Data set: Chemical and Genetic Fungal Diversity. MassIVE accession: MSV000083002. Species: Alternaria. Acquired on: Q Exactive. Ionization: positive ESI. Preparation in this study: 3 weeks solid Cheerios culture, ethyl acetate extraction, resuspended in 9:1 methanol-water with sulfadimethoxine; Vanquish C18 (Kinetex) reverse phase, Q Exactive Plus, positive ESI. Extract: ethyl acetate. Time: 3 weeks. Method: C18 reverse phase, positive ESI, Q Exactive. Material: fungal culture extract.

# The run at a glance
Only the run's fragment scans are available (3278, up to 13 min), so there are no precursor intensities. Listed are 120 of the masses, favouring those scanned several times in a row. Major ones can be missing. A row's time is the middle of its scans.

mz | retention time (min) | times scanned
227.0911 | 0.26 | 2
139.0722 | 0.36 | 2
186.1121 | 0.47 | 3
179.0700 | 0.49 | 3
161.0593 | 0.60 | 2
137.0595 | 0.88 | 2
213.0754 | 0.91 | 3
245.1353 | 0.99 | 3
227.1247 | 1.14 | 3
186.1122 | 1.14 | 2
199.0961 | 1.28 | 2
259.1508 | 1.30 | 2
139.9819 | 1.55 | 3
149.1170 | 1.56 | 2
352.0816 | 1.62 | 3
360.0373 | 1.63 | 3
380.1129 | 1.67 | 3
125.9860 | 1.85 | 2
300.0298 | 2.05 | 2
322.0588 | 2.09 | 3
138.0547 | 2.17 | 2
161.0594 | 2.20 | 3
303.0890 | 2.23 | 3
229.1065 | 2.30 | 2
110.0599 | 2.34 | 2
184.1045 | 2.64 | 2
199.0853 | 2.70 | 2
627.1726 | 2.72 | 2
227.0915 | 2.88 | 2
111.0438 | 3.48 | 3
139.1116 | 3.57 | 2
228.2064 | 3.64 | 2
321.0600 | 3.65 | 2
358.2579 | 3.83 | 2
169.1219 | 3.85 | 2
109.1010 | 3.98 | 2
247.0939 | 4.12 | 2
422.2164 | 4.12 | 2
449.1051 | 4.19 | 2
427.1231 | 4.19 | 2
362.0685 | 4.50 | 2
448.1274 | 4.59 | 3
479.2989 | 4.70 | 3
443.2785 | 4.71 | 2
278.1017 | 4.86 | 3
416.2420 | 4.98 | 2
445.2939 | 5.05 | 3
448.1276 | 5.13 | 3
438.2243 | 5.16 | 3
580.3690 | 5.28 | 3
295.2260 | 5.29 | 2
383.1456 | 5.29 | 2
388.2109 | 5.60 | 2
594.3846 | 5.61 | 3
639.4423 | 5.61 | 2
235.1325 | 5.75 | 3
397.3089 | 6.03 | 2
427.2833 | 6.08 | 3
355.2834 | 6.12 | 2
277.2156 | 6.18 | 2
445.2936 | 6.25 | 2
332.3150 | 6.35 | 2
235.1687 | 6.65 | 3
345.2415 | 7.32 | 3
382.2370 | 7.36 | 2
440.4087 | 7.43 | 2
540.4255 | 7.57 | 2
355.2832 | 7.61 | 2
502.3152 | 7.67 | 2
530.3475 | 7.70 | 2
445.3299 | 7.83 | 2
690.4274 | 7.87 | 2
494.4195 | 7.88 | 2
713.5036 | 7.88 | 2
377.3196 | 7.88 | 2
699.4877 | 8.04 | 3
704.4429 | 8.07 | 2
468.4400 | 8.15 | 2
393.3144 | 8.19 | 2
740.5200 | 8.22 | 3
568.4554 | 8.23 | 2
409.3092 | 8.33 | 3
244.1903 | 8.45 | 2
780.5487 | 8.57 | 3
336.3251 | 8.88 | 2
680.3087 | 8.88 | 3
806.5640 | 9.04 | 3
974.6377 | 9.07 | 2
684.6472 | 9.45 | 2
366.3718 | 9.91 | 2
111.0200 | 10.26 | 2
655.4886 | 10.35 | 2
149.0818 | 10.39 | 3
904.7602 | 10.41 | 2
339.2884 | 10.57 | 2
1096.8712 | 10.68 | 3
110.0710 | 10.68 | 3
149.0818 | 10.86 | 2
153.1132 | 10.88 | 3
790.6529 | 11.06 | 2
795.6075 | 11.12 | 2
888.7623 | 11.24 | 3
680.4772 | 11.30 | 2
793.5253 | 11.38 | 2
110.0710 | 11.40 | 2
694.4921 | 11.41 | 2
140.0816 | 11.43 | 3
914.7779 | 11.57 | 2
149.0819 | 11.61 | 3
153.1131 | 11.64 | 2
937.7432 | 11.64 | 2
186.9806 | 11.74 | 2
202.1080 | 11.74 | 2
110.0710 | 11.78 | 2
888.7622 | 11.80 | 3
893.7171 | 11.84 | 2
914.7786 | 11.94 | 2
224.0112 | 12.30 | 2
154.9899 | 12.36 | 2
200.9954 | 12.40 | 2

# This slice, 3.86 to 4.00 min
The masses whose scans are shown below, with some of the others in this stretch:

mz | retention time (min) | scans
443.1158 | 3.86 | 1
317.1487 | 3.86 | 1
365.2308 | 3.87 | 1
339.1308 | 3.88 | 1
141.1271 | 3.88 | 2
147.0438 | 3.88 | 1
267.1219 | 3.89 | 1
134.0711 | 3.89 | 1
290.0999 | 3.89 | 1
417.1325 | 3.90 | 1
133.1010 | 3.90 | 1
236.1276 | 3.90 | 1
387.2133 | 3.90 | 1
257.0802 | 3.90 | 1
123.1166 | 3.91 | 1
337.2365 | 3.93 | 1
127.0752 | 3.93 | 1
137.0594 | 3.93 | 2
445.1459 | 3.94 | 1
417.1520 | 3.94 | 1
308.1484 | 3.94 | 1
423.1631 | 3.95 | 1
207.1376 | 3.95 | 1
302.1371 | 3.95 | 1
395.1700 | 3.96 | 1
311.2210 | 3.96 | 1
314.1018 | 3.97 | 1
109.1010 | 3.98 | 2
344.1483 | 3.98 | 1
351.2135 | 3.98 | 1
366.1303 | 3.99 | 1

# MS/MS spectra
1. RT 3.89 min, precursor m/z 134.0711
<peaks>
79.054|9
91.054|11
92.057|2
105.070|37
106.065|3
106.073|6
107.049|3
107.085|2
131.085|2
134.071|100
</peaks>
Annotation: Ion C7H8N3+, likely [M+H]+ of C7H7N3; structure open.

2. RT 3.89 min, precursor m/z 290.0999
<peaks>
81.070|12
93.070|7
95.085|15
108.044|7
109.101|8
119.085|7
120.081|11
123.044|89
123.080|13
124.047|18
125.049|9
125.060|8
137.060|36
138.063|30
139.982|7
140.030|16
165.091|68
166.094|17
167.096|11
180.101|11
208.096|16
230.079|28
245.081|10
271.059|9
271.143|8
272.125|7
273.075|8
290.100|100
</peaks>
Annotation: Tentative composition C13H17NNaO5+. This scan alone may not settle the call.
Peaks: 81.070 = C6H9+; 93.070 = C7H9+; 95.085 = C7H11+; 108.044 = C6H6NO+; 109.101 = C8H13+; 119.085 = C9H11+; 120.081 = C8H10N+; 123.044 = C7H7O2+; 123.080 = C8H11O+; 125.060 = C7H9O2+; 137.060 = C8H9O2+; 165.091 = C10H13O2+; 180.101 = C10H14NO2+; 208.096 = C11H14NO3+ loss of C2H3NaO2; 230.079 = C11H13NNaO3+ loss of C2H4O2; 290.100 = C13H17NNaO5+ precursor

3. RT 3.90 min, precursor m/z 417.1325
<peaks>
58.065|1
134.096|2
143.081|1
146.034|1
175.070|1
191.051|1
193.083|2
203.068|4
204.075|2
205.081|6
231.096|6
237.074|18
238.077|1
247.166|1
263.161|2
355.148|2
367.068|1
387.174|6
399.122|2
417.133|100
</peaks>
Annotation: Tentative composition C20H26NaO6S+. Another ion of the same compound would help confirm this.
Peaks: 191.051 = C9H12NaOS+; 193.083 = C9H14NaO3+; 203.068 = C10H12NaO3+; 237.074 = C10H14NaO5+; 399.122 = C20H24NaO5S+ loss of H2O; 417.133 = C20H26NaO6S+ precursor

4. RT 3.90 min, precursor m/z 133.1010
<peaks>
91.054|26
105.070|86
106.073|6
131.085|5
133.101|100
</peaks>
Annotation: Ion formula C10H13+; adduct and structure open.
Peaks: 91.054 = C7H7+ loss of C3H6; 105.070 = C8H9+ loss of C2H4; 133.101 = C10H13+ precursor

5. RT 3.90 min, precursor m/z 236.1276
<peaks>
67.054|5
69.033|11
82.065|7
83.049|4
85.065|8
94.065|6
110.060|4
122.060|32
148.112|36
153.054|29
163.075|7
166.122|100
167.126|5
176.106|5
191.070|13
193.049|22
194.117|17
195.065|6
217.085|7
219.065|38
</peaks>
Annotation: Ion formula C13H18NO3+; adduct and structure open.
Peaks: 67.054 = C5H7+; 69.033 = C4H5O+; 82.065 = C5H8N+; 83.049 = C5H7O+; 85.065 = C5H9O+; 94.065 = C6H8N+; 110.060 = C6H8NO+; 122.060 = C7H8NO+; 148.112 = C10H14N+ loss of C3H4O3; 153.054 = C8H9O3+ loss of C5H9N; 163.075 = C10H11O2+ loss of C3H7NO; 166.122 = C10H16NO+ loss of C3H2O2; 176.106 = C11H14NO+ loss of C2H4O2; 191.070 = C11H11O3+ loss of C2H7N; 194.117 = C11H16NO2+ loss of C2H2O

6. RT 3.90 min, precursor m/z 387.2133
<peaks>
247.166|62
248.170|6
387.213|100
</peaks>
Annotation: Ion C21H32NaO5+, likely [M+Na]+ of C21H32O5; structure open.
Structure candidates for C21H32O5 [M+Na]+, most likely first: 0.22 Talarolutin B, CC1CC(=O)C2=C(O1)OC1(C)CCC3C(C)(C)C(O)CC(O)C3(C)C1C2; 0.11 Tricycloalternarene 6a, CC(CCC(O)C(C)(C)O)C1=CCC2(C)OC3=C(CC12)C(=O)CCC3O; 0.11 Tricycloalternarene E, CC(CO)CCCC(C)C1=CCC2(C)OC3=C(CC12O)C(=O)C(O)CC3; 0.08 Tricycloalternarene 6b, CC(CCC(O)C(C)(C)O)C1=CCC2(C)OC3=C(CC12)C(=O)C(O)CC3; 0.48 other
Peaks: 247.166 = C14H24NaO2+; 387.213 = C21H32NaO5+ precursor

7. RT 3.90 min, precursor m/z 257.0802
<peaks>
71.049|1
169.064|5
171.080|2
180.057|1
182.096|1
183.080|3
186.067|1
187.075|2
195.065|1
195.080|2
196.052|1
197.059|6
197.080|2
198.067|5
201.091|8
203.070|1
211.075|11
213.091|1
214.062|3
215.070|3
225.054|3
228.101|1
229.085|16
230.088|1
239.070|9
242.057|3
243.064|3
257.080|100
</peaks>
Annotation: Ion formula C15H13O4+; adduct and structure open.
Peaks: 71.049 = C4H7O+; 169.064 = C12H9O+ loss of C3H4O3; 171.080 = C12H11O+ loss of C3H2O3; 183.080 = C13H11O+ loss of C2H2O3; 187.075 = C12H11O2+ loss of C3H2O2; 195.080 = C14H11O+ loss of CH2O3; 197.059 = C13H9O2+ loss of C2H4O2; 198.067 = C13H10O2+•; 201.091 = C13H13O2+ loss of C2O2; 203.070 = C12H11O3+ loss of C3H2O; 211.075 = C14H11O2+ loss of CH2O2; 213.091 = C14H13O2+ loss of CO2; 214.062 = C13H10O3+•; 215.070 = C13H11O3+ loss of C2H2O; 225.054 = C14H9O3+ loss of CH4O; 229.085 = C14H13O3+ loss of CO; 239.070 = C15H11O3+ loss of H2O; 242.057 = C14H10O4+•; 243.064 = C14H11O4+ loss of CH2; 257.080 = C15H13O4+ precursor

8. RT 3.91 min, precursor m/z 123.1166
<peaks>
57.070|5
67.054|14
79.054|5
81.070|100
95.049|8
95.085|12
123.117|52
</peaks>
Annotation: Ion formula C9H15+; adduct and structure open.
Peaks: 57.070 = C4H9+ loss of C5H6; 67.054 = C5H7+ loss of C4H8; 79.054 = C6H7+ loss of C3H8; 81.070 = C6H9+ loss of C3H6; 95.085 = C7H11+ loss of C2H4; 123.117 = C9H15+ precursor

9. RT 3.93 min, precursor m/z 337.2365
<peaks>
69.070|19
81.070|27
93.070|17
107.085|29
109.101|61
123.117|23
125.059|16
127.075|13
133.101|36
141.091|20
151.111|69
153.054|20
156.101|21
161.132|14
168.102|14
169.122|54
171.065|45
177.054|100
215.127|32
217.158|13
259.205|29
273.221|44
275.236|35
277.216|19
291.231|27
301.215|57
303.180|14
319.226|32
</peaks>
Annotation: Ion formula C20H33O4+; adduct and structure open.
Peaks: 69.070 = C5H9+; 81.070 = C6H9+; 93.070 = C7H9+; 107.085 = C8H11+; 109.101 = C8H13+; 123.117 = C9H15+; 125.059 = C7H9O2+; 127.075 = C7H11O2+; 133.101 = C10H13+; 141.091 = C8H13O2+; 151.111 = C10H15O+; 153.054 = C8H9O3+; 161.132 = C12H17+; 169.122 = C10H17O2+; 171.065 = C8H11O4+; 177.054 = C10H9O3+; 215.127 = C11H19O4+; 217.158 = C15H21O+; 259.205 = C18H27O+ loss of C2H6O3; 273.221 = C19H29O+ loss of CH2O2 + H2O; 275.236 = C19H31O+ loss of CH2O3; 277.216 = C18H29O2+ loss of C2H4O2; 291.231 = C19H31O2+ loss of CH2O2; 301.215 = C20H29O2+ loss of 2 H2O; 319.226 = C20H31O3+ loss of H2O

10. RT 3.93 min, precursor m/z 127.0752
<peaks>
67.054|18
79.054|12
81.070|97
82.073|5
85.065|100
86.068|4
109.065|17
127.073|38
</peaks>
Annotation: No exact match. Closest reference: Benzyl alcohol, OCc1ccccc1 ([M+H]+ 109.0648), shifted by +18.0106 (+H2O). That gives C7H11O2+. Suggests water added: a hydrated form, or a less dehydrated ion of the same compound. The scaffold is a hypothesis.
Peaks: 67.054 = C5H7+ loss of C2H4O2; 79.054 = C6H7+ loss of CH4O2; 81.070 = C6H9+ loss of CH2O2; 85.065 = C5H9O+ loss of C2H2O; 109.065 = C7H9O+ loss of H2O

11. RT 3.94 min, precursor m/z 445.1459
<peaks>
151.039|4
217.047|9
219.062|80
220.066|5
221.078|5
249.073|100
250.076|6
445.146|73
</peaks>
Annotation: Ion C21H26NaO9+, likely [M+Na]+ of C21H26O9; structure open.
Peaks: 151.039 = C8H7O3+; 217.047 = C10H10NaO4+; 219.062 = C10H12NaO4+; 221.078 = C10H14NaO4+; 249.073 = C11H14NaO5+; 445.146 = C21H26NaO9+ precursor

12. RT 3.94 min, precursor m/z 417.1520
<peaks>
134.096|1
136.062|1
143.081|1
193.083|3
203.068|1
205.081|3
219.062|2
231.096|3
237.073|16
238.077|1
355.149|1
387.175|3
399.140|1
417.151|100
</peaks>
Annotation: Tentative composition C20H26NaO8+. This scan alone may not settle the call.
Peaks: 193.083 = C9H14NaO3+; 203.068 = C10H12NaO3+; 219.062 = C10H12NaO4+; 237.073 = C10H14NaO5+; 399.140 = C20H24NaO7+ loss of H2O; 417.151 = C20H26NaO8+ precursor

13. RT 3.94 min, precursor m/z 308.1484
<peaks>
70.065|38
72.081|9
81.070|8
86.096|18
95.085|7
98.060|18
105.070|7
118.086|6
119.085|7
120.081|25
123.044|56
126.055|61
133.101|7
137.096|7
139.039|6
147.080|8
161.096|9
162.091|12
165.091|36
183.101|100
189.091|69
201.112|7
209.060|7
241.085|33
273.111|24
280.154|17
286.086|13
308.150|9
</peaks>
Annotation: Ion formula C16H22NO5+; adduct and structure open.
Peaks: 70.065 = C4H8N+; 72.081 = C4H10N+; 81.070 = C6H9+; 86.096 = C5H12N+; 95.085 = C7H11+; 98.060 = C5H8NO+; 105.070 = C8H9+; 118.086 = C5H12NO2+; 119.085 = C9H11+; 120.081 = C8H10N+; 123.044 = C7H7O2+; 126.055 = C6H8NO2+; 133.101 = C10H13+; 137.096 = C9H13O+; 139.039 = C7H7O3+; 147.080 = C10H11O+; 161.096 = C11H13O+; 162.091 = C10H12NO+; 165.091 = C10H13O2+; 183.101 = C10H15O3+; 189.091 = C12H13O2+; 201.112 = C10H17O4+; 209.060 = C14H9O2+; 241.085 = C15H13O3+; 273.111 = C16H17O4+ loss of H2O + NH3; 280.154 = C15H22NO4+ loss of CO; 308.150 = C16H22NO5+ precursor

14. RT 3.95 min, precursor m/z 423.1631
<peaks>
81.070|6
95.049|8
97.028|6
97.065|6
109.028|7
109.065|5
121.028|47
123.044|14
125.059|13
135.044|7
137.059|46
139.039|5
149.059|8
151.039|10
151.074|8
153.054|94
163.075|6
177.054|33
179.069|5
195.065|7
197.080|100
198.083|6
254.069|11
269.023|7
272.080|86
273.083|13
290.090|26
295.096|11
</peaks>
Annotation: Elutes with scan 11, and together they fit one molecule, C21H26O9, as [M+Na]+ there and [M+H]+ here. The ion is then C21H27O9+.
Peaks: 81.070 = C6H9+; 95.049 = C6H7O+; 97.028 = C5H5O2+; 97.065 = C6H9O+; 109.028 = C6H5O2+; 109.065 = C7H9O+; 121.028 = C7H5O2+; 123.044 = C7H7O2+; 125.059 = C7H9O2+; 135.044 = C8H7O2+; 137.059 = C8H9O2+; 139.039 = C7H7O3+; 149.059 = C9H9O2+; 151.039 = C8H7O3+; 151.074 = C9H11O2+; 153.054 = C8H9O3+; 163.075 = C10H11O2+; 177.054 = C10H9O3+; 179.069 = C10H11O3+; 195.065 = C10H11O4+; 197.080 = C10H13O4+; 295.096 = C18H15O4+

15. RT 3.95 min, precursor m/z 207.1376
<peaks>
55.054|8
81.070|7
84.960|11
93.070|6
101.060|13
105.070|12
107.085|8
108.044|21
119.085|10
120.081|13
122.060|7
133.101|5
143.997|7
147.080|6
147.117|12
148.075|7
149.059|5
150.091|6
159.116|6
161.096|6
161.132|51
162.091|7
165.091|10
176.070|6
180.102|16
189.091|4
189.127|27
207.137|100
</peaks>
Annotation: Precursor loses H2O to 189.127, C3H6 to 165.091, CH2O2 to 161.132, C2H4O2 to 147.117. Fragments with one fitting formula: 161.132 C12H17+, 159.116 C12H15+, 150.091 C9H12NO+, 147.117 C11H15+, 133.101 C10H13+, 119.085 C9H11+, 107.085 C8H11+, 105.070 C8H9+, 101.060 C5H9O2+, 93.070 C7H9+, 81.070 C6H9+, 55.054 C4H7+.

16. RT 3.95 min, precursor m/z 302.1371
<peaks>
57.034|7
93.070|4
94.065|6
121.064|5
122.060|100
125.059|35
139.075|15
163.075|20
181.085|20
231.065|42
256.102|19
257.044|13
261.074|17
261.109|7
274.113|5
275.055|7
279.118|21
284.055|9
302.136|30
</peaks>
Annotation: Candidate ion formulas, none certain: C17H20NO4+ 0.12. Fragments with one fitting formula: 125.059 C7H9O2+, 122.060 C7H8NO+, 121.064 C8H9O+, 94.065 C6H8N+, 57.034 C3H5O+.

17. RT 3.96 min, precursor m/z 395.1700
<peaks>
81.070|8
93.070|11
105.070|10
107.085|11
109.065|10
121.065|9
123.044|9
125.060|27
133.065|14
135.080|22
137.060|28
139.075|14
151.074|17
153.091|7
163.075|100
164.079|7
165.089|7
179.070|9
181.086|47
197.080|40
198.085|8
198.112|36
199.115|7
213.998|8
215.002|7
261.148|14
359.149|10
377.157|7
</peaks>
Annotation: Tentative composition C20H27O8+. This scan alone may not settle the call.
Peaks: 81.070 = C6H9+; 93.070 = C7H9+; 105.070 = C8H9+; 107.085 = C8H11+; 109.065 = C7H9O+; 121.065 = C8H9O+; 123.044 = C7H7O2+; 125.060 = C7H9O2+; 133.065 = C9H9O+; 135.080 = C9H11O+; 137.060 = C8H9O2+; 139.075 = C8H11O2+; 151.074 = C9H11O2+; 153.091 = C9H13O2+; 163.075 = C10H11O2+; 179.070 = C10H11O3+; 181.086 = C10H13O3+; 197.080 = C10H13O4+; 261.148 = C16H21O3+; 359.149 = C20H23O6+ loss of 2 H2O

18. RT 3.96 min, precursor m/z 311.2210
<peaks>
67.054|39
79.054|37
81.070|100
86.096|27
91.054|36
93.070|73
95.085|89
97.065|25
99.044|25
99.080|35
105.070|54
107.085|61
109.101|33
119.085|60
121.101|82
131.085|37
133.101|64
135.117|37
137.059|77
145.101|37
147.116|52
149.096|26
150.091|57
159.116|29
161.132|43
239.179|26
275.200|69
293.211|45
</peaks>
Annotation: Precursor ion composition C18H31O4+; no structure assigned.
Peaks: 67.054 = C5H7+; 79.054 = C6H7+; 81.070 = C6H9+; 91.054 = C7H7+; 93.070 = C7H9+; 95.085 = C7H11+; 97.065 = C6H9O+; 99.044 = C5H7O2+; 99.080 = C6H11O+; 105.070 = C8H9+; 107.085 = C8H11+; 109.101 = C8H13+; 119.085 = C9H11+; 121.101 = C9H13+; 131.085 = C10H11+; 133.101 = C10H13+; 135.117 = C10H15+; 137.059 = C8H9O2+; 145.101 = C11H13+; 147.116 = C11H15+; 149.096 = C10H13O+; 159.116 = C12H15+; 161.132 = C12H17+; 239.179 = C18H23+; 275.200 = C18H27O2+ loss of 2 H2O; 293.211 = C18H29O3+ loss of H2O

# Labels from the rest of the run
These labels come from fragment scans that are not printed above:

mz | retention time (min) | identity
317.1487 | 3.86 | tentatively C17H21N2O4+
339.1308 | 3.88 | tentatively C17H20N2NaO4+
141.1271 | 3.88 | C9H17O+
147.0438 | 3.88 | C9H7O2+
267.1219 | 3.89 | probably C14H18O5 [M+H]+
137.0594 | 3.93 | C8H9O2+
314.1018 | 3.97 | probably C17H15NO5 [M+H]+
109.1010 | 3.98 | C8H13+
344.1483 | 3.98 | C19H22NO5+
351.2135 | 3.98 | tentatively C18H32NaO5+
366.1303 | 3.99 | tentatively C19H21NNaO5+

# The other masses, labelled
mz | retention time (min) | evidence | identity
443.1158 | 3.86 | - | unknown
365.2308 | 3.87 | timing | probably [M+H]+ of the molecule that gives 387.2133 (C21H32O5)
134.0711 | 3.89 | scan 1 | probably C7H7N3 [M+H]+
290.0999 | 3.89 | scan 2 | tentatively C13H17NNaO5+
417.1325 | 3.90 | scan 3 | tentatively C20H26NaO6S+
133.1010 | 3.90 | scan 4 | C10H13+
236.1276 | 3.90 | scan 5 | C13H18NO3+
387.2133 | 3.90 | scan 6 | probably C21H32O5 [M+Na]+
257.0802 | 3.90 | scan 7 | C15H13O4+
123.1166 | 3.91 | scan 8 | C9H15+
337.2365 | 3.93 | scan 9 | C20H33O4+
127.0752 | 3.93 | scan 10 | C7H11O2+
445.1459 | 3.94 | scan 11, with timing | probably [M+Na]+ of the molecule that gives 423.1631 (C21H26O9)
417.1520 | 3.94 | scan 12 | tentatively C20H26NaO8+
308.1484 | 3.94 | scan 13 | C16H22NO5+
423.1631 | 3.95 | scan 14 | probably C21H26O9 [M+H]+
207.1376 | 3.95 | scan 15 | unknown
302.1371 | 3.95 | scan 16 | unknown
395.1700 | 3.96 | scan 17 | tentatively C20H27O8+
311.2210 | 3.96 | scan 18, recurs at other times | C18H31O4+ (perhaps background, or a peak's tail)

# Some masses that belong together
- At 3.90 min, 2 masses probably come from one molecule, C21H32O5: 387.2133 [M+Na]+ and 365.2308 [M+H]+.
- At 3.95 min, 2 masses probably come from one molecule, C21H26O9: 423.1631 [M+H]+ and 445.1459 [M+Na]+.